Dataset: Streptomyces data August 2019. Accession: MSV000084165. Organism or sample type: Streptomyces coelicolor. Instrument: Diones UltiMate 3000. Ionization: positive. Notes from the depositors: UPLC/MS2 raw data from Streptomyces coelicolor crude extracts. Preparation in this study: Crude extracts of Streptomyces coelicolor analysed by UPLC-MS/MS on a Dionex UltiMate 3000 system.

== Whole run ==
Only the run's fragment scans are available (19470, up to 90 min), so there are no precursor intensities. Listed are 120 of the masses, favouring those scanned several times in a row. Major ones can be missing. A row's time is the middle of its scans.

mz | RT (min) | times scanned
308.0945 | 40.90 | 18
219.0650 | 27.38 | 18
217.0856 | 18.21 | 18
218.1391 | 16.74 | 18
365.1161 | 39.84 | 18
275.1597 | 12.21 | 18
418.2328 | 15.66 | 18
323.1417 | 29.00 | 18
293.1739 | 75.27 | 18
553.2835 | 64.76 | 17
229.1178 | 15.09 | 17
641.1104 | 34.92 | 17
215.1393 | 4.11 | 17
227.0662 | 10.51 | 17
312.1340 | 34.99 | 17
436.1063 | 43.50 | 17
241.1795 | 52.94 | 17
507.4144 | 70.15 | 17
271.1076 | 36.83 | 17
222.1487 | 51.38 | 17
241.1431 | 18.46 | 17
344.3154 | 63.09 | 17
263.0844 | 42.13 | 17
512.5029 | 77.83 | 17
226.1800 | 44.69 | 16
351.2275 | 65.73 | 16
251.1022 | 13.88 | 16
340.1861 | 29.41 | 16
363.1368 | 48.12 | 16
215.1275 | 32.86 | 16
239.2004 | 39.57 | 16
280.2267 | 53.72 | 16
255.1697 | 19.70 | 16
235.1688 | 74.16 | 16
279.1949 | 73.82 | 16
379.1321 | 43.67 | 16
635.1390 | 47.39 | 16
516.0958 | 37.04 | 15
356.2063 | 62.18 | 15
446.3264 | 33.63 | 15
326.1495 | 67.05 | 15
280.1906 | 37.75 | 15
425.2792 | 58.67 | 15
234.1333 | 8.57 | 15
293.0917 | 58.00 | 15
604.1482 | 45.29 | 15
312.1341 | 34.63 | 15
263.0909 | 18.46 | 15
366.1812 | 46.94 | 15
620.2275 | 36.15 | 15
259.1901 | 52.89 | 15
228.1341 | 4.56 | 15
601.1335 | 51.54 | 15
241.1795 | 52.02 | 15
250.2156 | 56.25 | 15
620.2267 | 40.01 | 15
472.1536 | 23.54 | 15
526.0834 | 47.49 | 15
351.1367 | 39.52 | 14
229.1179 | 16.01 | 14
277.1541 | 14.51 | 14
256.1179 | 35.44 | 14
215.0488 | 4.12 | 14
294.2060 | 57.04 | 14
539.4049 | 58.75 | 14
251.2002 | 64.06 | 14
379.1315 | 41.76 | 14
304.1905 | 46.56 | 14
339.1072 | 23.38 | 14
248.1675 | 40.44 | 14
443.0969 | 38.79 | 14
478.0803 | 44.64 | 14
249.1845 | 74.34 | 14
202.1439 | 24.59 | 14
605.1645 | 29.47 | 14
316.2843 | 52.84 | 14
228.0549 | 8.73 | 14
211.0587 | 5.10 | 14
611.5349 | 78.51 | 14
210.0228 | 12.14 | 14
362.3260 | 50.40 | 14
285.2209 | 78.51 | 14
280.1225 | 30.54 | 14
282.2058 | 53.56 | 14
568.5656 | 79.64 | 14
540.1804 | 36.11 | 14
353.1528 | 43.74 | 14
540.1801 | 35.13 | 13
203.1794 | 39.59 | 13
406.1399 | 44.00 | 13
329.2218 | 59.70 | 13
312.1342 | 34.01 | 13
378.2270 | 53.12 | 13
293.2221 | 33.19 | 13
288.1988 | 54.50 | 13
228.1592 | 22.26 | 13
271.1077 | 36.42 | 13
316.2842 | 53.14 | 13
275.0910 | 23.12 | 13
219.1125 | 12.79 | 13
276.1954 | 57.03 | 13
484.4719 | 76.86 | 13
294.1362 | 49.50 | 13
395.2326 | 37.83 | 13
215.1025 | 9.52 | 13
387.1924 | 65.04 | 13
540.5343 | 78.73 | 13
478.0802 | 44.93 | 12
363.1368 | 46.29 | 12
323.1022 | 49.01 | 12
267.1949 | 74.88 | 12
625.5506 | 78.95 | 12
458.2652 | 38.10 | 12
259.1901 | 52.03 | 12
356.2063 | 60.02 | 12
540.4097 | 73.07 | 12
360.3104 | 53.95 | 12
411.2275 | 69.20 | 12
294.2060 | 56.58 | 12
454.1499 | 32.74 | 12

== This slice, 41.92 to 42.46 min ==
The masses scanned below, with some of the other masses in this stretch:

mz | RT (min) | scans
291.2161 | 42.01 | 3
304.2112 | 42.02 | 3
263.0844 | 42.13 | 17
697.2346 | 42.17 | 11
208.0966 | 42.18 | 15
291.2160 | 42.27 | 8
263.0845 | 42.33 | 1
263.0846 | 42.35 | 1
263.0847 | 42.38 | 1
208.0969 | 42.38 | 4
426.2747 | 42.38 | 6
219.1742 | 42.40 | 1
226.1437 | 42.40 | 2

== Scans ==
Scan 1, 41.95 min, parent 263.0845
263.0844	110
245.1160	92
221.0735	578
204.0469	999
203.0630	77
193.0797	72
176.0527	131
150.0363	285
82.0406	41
Best ion formula, uncertain: C13H15N2O2S+.
Annotated peaks:
- 150.0363 = C8H8NS+
- 176.0527 = C10H10NS+ (C3H5NO2 lost)
- 193.0797 = C10H13N2S+ (C3H2O2 lost)
- 203.0630 = C11H11N2S+ (C2H4O2 lost)
- 204.0469 = C11H10NOS+ (C2H5NO lost)
- 221.0735 = C11H13N2OS+ (C2H2O lost)
- 263.0844 = C13H15N2O2S+ (precursor)

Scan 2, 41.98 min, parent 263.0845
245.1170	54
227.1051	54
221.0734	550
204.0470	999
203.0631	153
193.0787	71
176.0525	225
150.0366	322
Best ion formula, uncertain: C13H15N2O2S+.
Annotated peaks:
- 150.0366 = C8H8NS+
- 176.0525 = C10H10NS+ (C3H5NO2 lost)
- 193.0787 = C10H13N2S+ (C3H2O2 lost)
- 203.0631 = C11H11N2S+ (C2H4O2 lost)
- 204.0470 = C11H10NOS+ (C2H5NO lost)
- 221.0734 = C11H13N2OS+ (C2H2O lost)

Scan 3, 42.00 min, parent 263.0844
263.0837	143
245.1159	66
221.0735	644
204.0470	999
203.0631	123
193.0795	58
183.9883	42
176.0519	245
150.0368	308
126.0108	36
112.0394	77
Best ion formula, uncertain: C13H15N2O2S+.
Annotated peaks:
- 112.0394 = C5H6NO2+
- 150.0368 = C8H8NS+
- 176.0519 = C10H10NS+ (C3H5NO2 lost)
- 193.0795 = C10H13N2S+ (C3H2O2 lost)
- 203.0631 = C11H11N2S+ (C2H4O2 lost)
- 204.0470 = C11H10NOS+ (C2H5NO lost)
- 221.0735 = C11H13N2OS+ (C2H2O lost)
- 263.0837 = C13H15N2O2S+ (precursor)

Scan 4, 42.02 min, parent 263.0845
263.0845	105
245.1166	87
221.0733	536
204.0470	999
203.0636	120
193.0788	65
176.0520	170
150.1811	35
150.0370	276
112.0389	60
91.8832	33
Best ion formula, uncertain: C13H15N2O2S+.
Annotated peaks:
- 112.0389 = C5H6NO2+
- 150.0370 = C8H8NS+
- 176.0520 = C10H10NS+ (C3H5NO2 lost)
- 193.0788 = C10H13N2S+ (C3H2O2 lost)
- 203.0636 = C11H11N2S+ (C2H4O2 lost)
- 204.0470 = C11H10NOS+ (C2H5NO lost)
- 221.0733 = C11H13N2OS+ (C2H2O lost)
- 263.0845 = C13H15N2O2S+ (precursor)

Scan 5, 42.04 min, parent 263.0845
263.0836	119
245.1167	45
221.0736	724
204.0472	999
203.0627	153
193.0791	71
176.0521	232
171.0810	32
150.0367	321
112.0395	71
Best ion formula, uncertain: C13H15N2O2S+.
Annotated peaks:
- 112.0395 = C5H6NO2+
- 150.0367 = C8H8NS+
- 176.0521 = C10H10NS+ (C3H5NO2 lost)
- 193.0791 = C10H13N2S+ (C3H2O2 lost)
- 203.0627 = C11H11N2S+ (C2H4O2 lost)
- 204.0472 = C11H10NOS+ (C2H5NO lost)
- 221.0736 = C11H13N2OS+ (C2H2O lost)
- 263.0836 = C13H15N2O2S+ (precursor)

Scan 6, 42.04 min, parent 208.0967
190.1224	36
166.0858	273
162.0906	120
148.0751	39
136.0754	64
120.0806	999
[M+H]+, C11H13NO3, CC(=O)NC(Cc1ccccc1)C(=O)O, N-acetylphenylalanine [level 2].
Annotated peaks:
- 120.0806 = C8H10N+ phenylalanine immonium
- 162.0906 = C10H12NO+ (CH2O2 lost)
- 166.0858 = C9H12NO2+ (C2H2O lost)

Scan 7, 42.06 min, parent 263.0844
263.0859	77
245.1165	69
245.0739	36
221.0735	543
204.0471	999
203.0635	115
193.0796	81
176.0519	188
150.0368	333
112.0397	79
Best ion formula, uncertain: C13H15N2O2S+.
Annotated peaks:
- 112.0397 = C5H6NO2+
- 150.0368 = C8H8NS+
- 176.0519 = C10H10NS+ (C3H5NO2 lost)
- 193.0796 = C10H13N2S+ (C3H2O2 lost)
- 203.0635 = C11H11N2S+ (C2H4O2 lost)
- 204.0471 = C11H10NOS+ (C2H5NO lost)
- 221.0735 = C11H13N2OS+ (C2H2O lost)
- 263.0859 = C13H15N2O2S+ (precursor)

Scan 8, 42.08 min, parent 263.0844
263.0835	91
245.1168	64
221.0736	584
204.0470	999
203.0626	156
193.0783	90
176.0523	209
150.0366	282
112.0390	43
Best ion formula, uncertain: C13H15N2O2S+.
Annotated peaks:
- 112.0390 = C5H6NO2+
- 150.0366 = C8H8NS+
- 176.0523 = C10H10NS+ (C3H5NO2 lost)
- 193.0783 = C10H13N2S+ (C3H2O2 lost)
- 203.0626 = C11H11N2S+ (C2H4O2 lost)
- 204.0470 = C11H10NOS+ (C2H5NO lost)
- 221.0736 = C11H13N2OS+ (C2H2O lost)
- 263.0835 = C13H15N2O2S+ (precursor)

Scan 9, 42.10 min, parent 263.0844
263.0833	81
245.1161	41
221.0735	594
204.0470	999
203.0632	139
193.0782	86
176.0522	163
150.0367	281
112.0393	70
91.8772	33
Best ion formula, uncertain: C13H15N2O2S+.
Annotated peaks:
- 112.0393 = C5H6NO2+
- 150.0367 = C8H8NS+
- 176.0522 = C10H10NS+ (C3H5NO2 lost)
- 193.0782 = C10H13N2S+ (C3H2O2 lost)
- 203.0632 = C11H11N2S+ (C2H4O2 lost)
- 204.0470 = C11H10NOS+ (C2H5NO lost)
- 221.0735 = C11H13N2OS+ (C2H2O lost)
- 263.0833 = C13H15N2O2S+ (precursor)

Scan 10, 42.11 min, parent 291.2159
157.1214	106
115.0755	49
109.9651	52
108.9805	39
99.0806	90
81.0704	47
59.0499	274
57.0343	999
[M+H]+ of C15H30O5; a weak lead is C=CCOCC(C)OCC(C)OCC(C)OCC(C)O or something close to it.
Annotated peaks:
- 57.0343 = C3H5O+
- 59.0499 = C3H7O+
- 81.0704 = C6H9+
- 99.0806 = C6H11O+
- 115.0755 = C6H11O2+
- 157.1214 = C9H17O2+
Structure candidates for C15H30O5 [M+H]+, most likely first:
- C=CCOCC(C)OCC(C)OCC(C)OCC(C)O: 0.40
- 2-[2-[2-(2-prop-2-enoxypropoxy)propoxy]propoxy]propan-1-ol, C=CCOC(C)COC(C)COC(C)COC(C)CO: 0.18
- something else: 0.42

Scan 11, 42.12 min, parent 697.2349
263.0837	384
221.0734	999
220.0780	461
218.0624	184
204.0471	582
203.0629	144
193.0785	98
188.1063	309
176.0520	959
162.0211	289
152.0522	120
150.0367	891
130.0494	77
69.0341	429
Fragments with one fitting formula: 130.0494 C5H8NO3+, 69.0341 C4H5O+. No confident formula. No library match.

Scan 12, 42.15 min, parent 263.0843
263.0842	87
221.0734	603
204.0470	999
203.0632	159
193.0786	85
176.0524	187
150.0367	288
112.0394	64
Best ion formula, uncertain: C13H15N2O2S+.
Annotated peaks:
- 112.0394 = C5H6NO2+
- 150.0367 = C8H8NS+
- 176.0524 = C10H10NS+ (C3H5NO2 lost)
- 193.0786 = C10H13N2S+ (C3H2O2 lost)
- 203.0632 = C11H11N2S+ (C2H4O2 lost)
- 204.0470 = C11H10NOS+ (C2H5NO lost)
- 221.0734 = C11H13N2OS+ (C2H2O lost)
- 263.0842 = C13H15N2O2S+ (precursor)

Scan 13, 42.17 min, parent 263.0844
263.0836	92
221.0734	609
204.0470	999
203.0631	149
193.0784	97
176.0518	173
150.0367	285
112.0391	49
Best ion formula, uncertain: C13H15N2O2S+.
Annotated peaks:
- 112.0391 = C5H6NO2+
- 150.0367 = C8H8NS+
- 176.0518 = C10H10NS+ (C3H5NO2 lost)
- 193.0784 = C10H13N2S+ (C3H2O2 lost)
- 203.0631 = C11H11N2S+ (C2H4O2 lost)
- 204.0470 = C11H10NOS+ (C2H5NO lost)
- 221.0734 = C11H13N2OS+ (C2H2O lost)
- 263.0836 = C13H15N2O2S+ (precursor)

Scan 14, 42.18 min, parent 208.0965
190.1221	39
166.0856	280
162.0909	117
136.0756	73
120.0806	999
[M+H]+, C11H13NO3, CC(=O)NC(Cc1ccccc1)C(=O)O, N-acetylphenylalanine [level 2].
Annotated peaks:
- 120.0806 = C8H10N+ phenylalanine immonium
- 162.0909 = C10H12NO+ (CH2O2 lost)
- 166.0856 = C9H12NO2+ (C2H2O lost)

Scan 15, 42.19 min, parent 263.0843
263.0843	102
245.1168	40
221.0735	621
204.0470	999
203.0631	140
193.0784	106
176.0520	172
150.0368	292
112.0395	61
Best ion formula, uncertain: C13H15N2O2S+.
Annotated peaks:
- 112.0395 = C5H6NO2+
- 150.0368 = C8H8NS+
- 176.0520 = C10H10NS+ (C3H5NO2 lost)
- 193.0784 = C10H13N2S+ (C3H2O2 lost)
- 203.0631 = C11H11N2S+ (C2H4O2 lost)
- 204.0470 = C11H10NOS+ (C2H5NO lost)
- 221.0735 = C11H13N2OS+ (C2H2O lost)
- 263.0843 = C13H15N2O2S+ (precursor)

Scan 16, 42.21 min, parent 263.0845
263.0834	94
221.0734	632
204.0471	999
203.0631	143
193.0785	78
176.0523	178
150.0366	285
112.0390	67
Best ion formula, uncertain: C13H15N2O2S+.
Annotated peaks:
- 112.0390 = C5H6NO2+
- 150.0366 = C8H8NS+
- 176.0523 = C10H10NS+ (C3H5NO2 lost)
- 193.0785 = C10H13N2S+ (C3H2O2 lost)
- 203.0631 = C11H11N2S+ (C2H4O2 lost)
- 204.0471 = C11H10NOS+ (C2H5NO lost)
- 221.0734 = C11H13N2OS+ (C2H2O lost)
- 263.0834 = C13H15N2O2S+ (precursor)

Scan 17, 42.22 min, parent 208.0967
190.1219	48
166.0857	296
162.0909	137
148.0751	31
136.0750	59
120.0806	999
C11H13NO3, seen as [M+H]+. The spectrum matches N-acetylphenylalanine, CC(=O)NC(Cc1ccccc1)C(=O)O (MSI level 2).
Annotated peaks:
- 120.0806 = C8H10N+ phenylalanine immonium
- 162.0909 = C10H12NO+ (CH2O2 lost)
- 166.0857 = C9H12NO2+ (C2H2O lost)

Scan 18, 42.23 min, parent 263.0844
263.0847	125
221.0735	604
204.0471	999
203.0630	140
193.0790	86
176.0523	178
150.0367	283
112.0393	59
Best ion formula, uncertain: C13H15N2O2S+.
Annotated peaks:
- 112.0393 = C5H6NO2+
- 150.0367 = C8H8NS+
- 176.0523 = C10H10NS+ (C3H5NO2 lost)
- 193.0790 = C10H13N2S+ (C3H2O2 lost)
- 203.0630 = C11H11N2S+ (C2H4O2 lost)
- 204.0471 = C11H10NOS+ (C2H5NO lost)
- 221.0735 = C11H13N2OS+ (C2H2O lost)
- 263.0847 = C13H15N2O2S+ (precursor)

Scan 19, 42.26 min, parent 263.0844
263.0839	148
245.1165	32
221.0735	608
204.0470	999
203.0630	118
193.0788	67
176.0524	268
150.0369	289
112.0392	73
Best ion formula, uncertain: C13H15N2O2S+.
Annotated peaks:
- 112.0392 = C5H6NO2+
- 150.0369 = C8H8NS+
- 176.0524 = C10H10NS+ (C3H5NO2 lost)
- 193.0788 = C10H13N2S+ (C3H2O2 lost)
- 203.0630 = C11H11N2S+ (C2H4O2 lost)
- 204.0470 = C11H10NOS+ (C2H5NO lost)
- 221.0735 = C11H13N2OS+ (C2H2O lost)
- 263.0839 = C13H15N2O2S+ (precursor)

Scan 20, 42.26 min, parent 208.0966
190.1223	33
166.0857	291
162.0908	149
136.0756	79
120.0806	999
Putatively N-acetylphenylalanine (C11H13NO3, [M+H]+): CC(=O)NC(Cc1ccccc1)C(=O)O.
Annotated peaks:
- 120.0806 = C8H10N+ phenylalanine immonium
- 162.0908 = C10H12NO+ (CH2O2 lost)
- 166.0857 = C9H12NO2+ (C2H2O lost)

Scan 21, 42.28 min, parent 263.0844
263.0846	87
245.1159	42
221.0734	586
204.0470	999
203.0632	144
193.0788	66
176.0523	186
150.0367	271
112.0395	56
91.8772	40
Best ion formula, uncertain: C13H15N2O2S+.
Annotated peaks:
- 112.0395 = C5H6NO2+
- 150.0367 = C8H8NS+
- 176.0523 = C10H10NS+ (C3H5NO2 lost)
- 193.0788 = C10H13N2S+ (C3H2O2 lost)
- 203.0632 = C11H11N2S+ (C2H4O2 lost)
- 204.0470 = C11H10NOS+ (C2H5NO lost)
- 221.0734 = C11H13N2OS+ (C2H2O lost)
- 263.0846 = C13H15N2O2S+ (precursor)

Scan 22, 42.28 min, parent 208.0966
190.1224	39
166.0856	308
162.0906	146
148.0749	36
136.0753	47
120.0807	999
Putatively N-acetylphenylalanine (C11H13NO3, [M+H]+): CC(=O)NC(Cc1ccccc1)C(=O)O.
Annotated peaks:
- 120.0807 = C8H10N+ phenylalanine immonium
- 162.0906 = C10H12NO+ (CH2O2 lost)
- 166.0856 = C9H12NO2+ (C2H2O lost)

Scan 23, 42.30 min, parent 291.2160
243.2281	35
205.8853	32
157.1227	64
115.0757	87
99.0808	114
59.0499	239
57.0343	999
Ion C15H31O5+, likely [M+H]+ of C15H30O5; structure open.
Annotated peaks:
- 57.0343 = C3H5O+
- 59.0499 = C3H7O+
- 99.0808 = C6H11O+
- 115.0757 = C6H11O2+
- 157.1227 = C9H17O2+
Structure candidates, most likely first:
- C=CCOCC(C)OCC(C)OCC(C)OCC(C)O as [M+H]+: 0.34
- 2-[2-[2-(2-prop-2-enoxypropoxy)propoxy]propoxy]propan-1-ol, C=CCOC(C)COC(C)COC(C)COC(C)CO as [M+H]+: 0.12
- PPG (5), CC(O)COC(C)COC(C)COC(C)COC(C)CO as [M+H-H2O]+: 0.07
- something else: 0.47

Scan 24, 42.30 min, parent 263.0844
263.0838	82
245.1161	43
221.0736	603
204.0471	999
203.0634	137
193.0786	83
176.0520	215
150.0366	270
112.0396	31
Best ion formula, uncertain: C13H15N2O2S+.
Annotated peaks:
- 150.0366 = C8H8NS+
- 176.0520 = C10H10NS+ (C3H5NO2 lost)
- 193.0786 = C10H13N2S+ (C3H2O2 lost)
- 203.0634 = C11H11N2S+ (C2H4O2 lost)
- 204.0471 = C11H10NOS+ (C2H5NO lost)
- 221.0736 = C11H13N2OS+ (C2H2O lost)
- 263.0838 = C13H15N2O2S+ (precursor)

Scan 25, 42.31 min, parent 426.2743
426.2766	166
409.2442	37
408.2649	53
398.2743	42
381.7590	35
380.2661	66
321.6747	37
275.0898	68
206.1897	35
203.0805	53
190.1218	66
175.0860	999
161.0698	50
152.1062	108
The ion is C25H36N3O3+.
Annotated peaks:
- 152.1062 = C9H14NO+
- 161.0698 = C9H9N2O+
- 175.0860 = C10H11N2O+
- 190.1218 = C12H16NO+
- 203.0805 = C11H11N2O2+
- 380.2661 = C24H34N3O+ (CH2O2 lost)
- 408.2649 = C25H34N3O2+ (H2O lost)
- 426.2766 = C25H36N3O3+ (precursor)

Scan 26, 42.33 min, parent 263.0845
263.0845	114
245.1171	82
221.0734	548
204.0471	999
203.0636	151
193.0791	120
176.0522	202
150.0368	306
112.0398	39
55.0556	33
Best ion formula, uncertain: C13H15N2O2S+.
Annotated peaks:
- 150.0368 = C8H8NS+
- 176.0522 = C10H10NS+ (C3H5NO2 lost)
- 193.0791 = C10H13N2S+ (C3H2O2 lost)
- 203.0636 = C11H11N2S+ (C2H4O2 lost)
- 204.0471 = C11H10NOS+ (C2H5NO lost)
- 221.0734 = C11H13N2OS+ (C2H2O lost)
- 263.0845 = C13H15N2O2S+ (precursor)

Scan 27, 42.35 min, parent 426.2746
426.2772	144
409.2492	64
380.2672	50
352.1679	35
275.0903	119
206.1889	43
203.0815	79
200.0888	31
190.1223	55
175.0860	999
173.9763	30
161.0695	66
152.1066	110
The ion is C25H36N3O3+.
Annotated peaks:
- 152.1066 = C9H14NO+
- 161.0695 = C9H9N2O+
- 175.0860 = C10H11N2O+
- 190.1223 = C12H16NO+
- 203.0815 = C11H11N2O2+
- 206.1889 = C14H24N+
- 380.2672 = C24H34N3O+ (CH2O2 lost)
- 409.2492 = C25H33N2O3+ (NH3 lost)
- 426.2772 = C25H36N3O3+ (precursor)

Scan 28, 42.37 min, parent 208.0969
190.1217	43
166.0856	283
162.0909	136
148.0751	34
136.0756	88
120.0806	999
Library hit: N-acetylphenylalanine; C11H13NO3; [M+H]+; CC(=O)NC(Cc1ccccc1)C(=O)O.
Annotated peaks:
- 120.0806 = C8H10N+ phenylalanine immonium
- 162.0909 = C10H12NO+ (CH2O2 lost)
- 166.0856 = C9H12NO2+ (C2H2O lost)

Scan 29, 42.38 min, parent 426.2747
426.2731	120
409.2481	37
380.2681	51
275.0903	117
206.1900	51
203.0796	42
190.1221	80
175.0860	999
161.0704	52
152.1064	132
The ion is C25H36N3O3+.
Annotated peaks:
- 152.1064 = C9H14NO+
- 161.0704 = C9H9N2O+
- 175.0860 = C10H11N2O+
- 190.1221 = C12H16NO+
- 203.0796 = C11H11N2O2+
- 206.1900 = C14H24N+
- 380.2681 = C24H34N3O+ (CH2O2 lost)
- 426.2731 = C25H36N3O3+ (precursor)

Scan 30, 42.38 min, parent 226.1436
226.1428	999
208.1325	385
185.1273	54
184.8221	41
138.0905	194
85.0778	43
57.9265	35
Ion C12H20NO3+, likely [M+H]+ of C12H19NO3; structure open.
Annotated peaks:
- 138.0905 = C8H12NO+ (C4H8O2 lost)
- 208.1325 = C12H18NO2+ (H2O lost)
- 226.1428 = C12H20NO3+ (precursor)

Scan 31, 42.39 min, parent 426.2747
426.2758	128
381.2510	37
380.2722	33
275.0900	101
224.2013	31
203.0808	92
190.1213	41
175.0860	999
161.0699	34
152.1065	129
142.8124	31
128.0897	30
The ion is C25H36N3O3+.
Annotated peaks:
- 152.1065 = C9H14NO+
- 175.0860 = C10H11N2O+
- 190.1213 = C12H16NO+
- 203.0808 = C11H11N2O2+
- 426.2758 = C25H36N3O3+ (precursor)

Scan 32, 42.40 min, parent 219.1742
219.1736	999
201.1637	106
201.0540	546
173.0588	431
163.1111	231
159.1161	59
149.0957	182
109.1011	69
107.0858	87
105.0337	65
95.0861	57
Ion C15H23O+, likely [M+H]+ of C15H22O; structure open.

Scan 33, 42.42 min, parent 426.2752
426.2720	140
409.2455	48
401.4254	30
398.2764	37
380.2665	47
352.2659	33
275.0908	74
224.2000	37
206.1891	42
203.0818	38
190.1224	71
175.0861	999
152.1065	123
The ion is C25H36N3O3+.
Annotated peaks:
- 152.1065 = C9H14NO+
- 175.0861 = C10H11N2O+
- 190.1224 = C12H16NO+
- 206.1891 = C14H24N+
- 380.2665 = C24H34N3O+ (CH2O2 lost)
- 409.2455 = C25H33N2O3+ (NH3 lost)
- 426.2720 = C25H36N3O3+ (precursor)

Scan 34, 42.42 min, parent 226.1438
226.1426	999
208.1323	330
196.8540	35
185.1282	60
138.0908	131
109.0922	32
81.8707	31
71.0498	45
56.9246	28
Ion C12H20NO3+, likely [M+H]+ of C12H19NO3; structure open.
Annotated peaks:
- 71.0498 = C4H7O+
- 138.0908 = C8H12NO+ (C4H8O2 lost)
- 208.1323 = C12H18NO2+ (H2O lost)
- 226.1426 = C12H20NO3+ (precursor)

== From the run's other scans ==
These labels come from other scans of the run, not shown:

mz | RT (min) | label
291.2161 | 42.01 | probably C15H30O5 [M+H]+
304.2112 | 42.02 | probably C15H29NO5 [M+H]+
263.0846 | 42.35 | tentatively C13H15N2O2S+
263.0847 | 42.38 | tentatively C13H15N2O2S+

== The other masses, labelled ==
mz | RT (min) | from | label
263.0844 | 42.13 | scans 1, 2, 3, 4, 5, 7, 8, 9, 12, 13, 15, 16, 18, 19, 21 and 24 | tentatively C13H15N2O2S+
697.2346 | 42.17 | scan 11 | no label
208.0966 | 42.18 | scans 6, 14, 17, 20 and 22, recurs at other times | putatively N-acetylphenylalanine, C11H13NO3 [M+H]+ (perhaps background, or a peak's tail)
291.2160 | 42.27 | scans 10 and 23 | tentatively C=CCOCC(C)OCC(C)OCC(C)OCC(C)O or an isomer, C15H30O5 [M+H]+, usually a lab contaminant
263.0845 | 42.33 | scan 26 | tentatively C13H15N2O2S+
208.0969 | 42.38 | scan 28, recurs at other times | putatively N-acetylphenylalanine, C11H13NO3 [M+H]+ (perhaps background, or a peak's tail)
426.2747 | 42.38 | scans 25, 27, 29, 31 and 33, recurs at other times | C25H36N3O3+ (perhaps background, or a peak's tail)
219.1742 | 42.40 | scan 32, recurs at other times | probably C15H22O [M+H]+ (perhaps background, or a peak's tail)
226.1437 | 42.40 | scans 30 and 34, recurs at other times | probably C12H19NO3 [M+H]+ (perhaps background, or a peak's tail)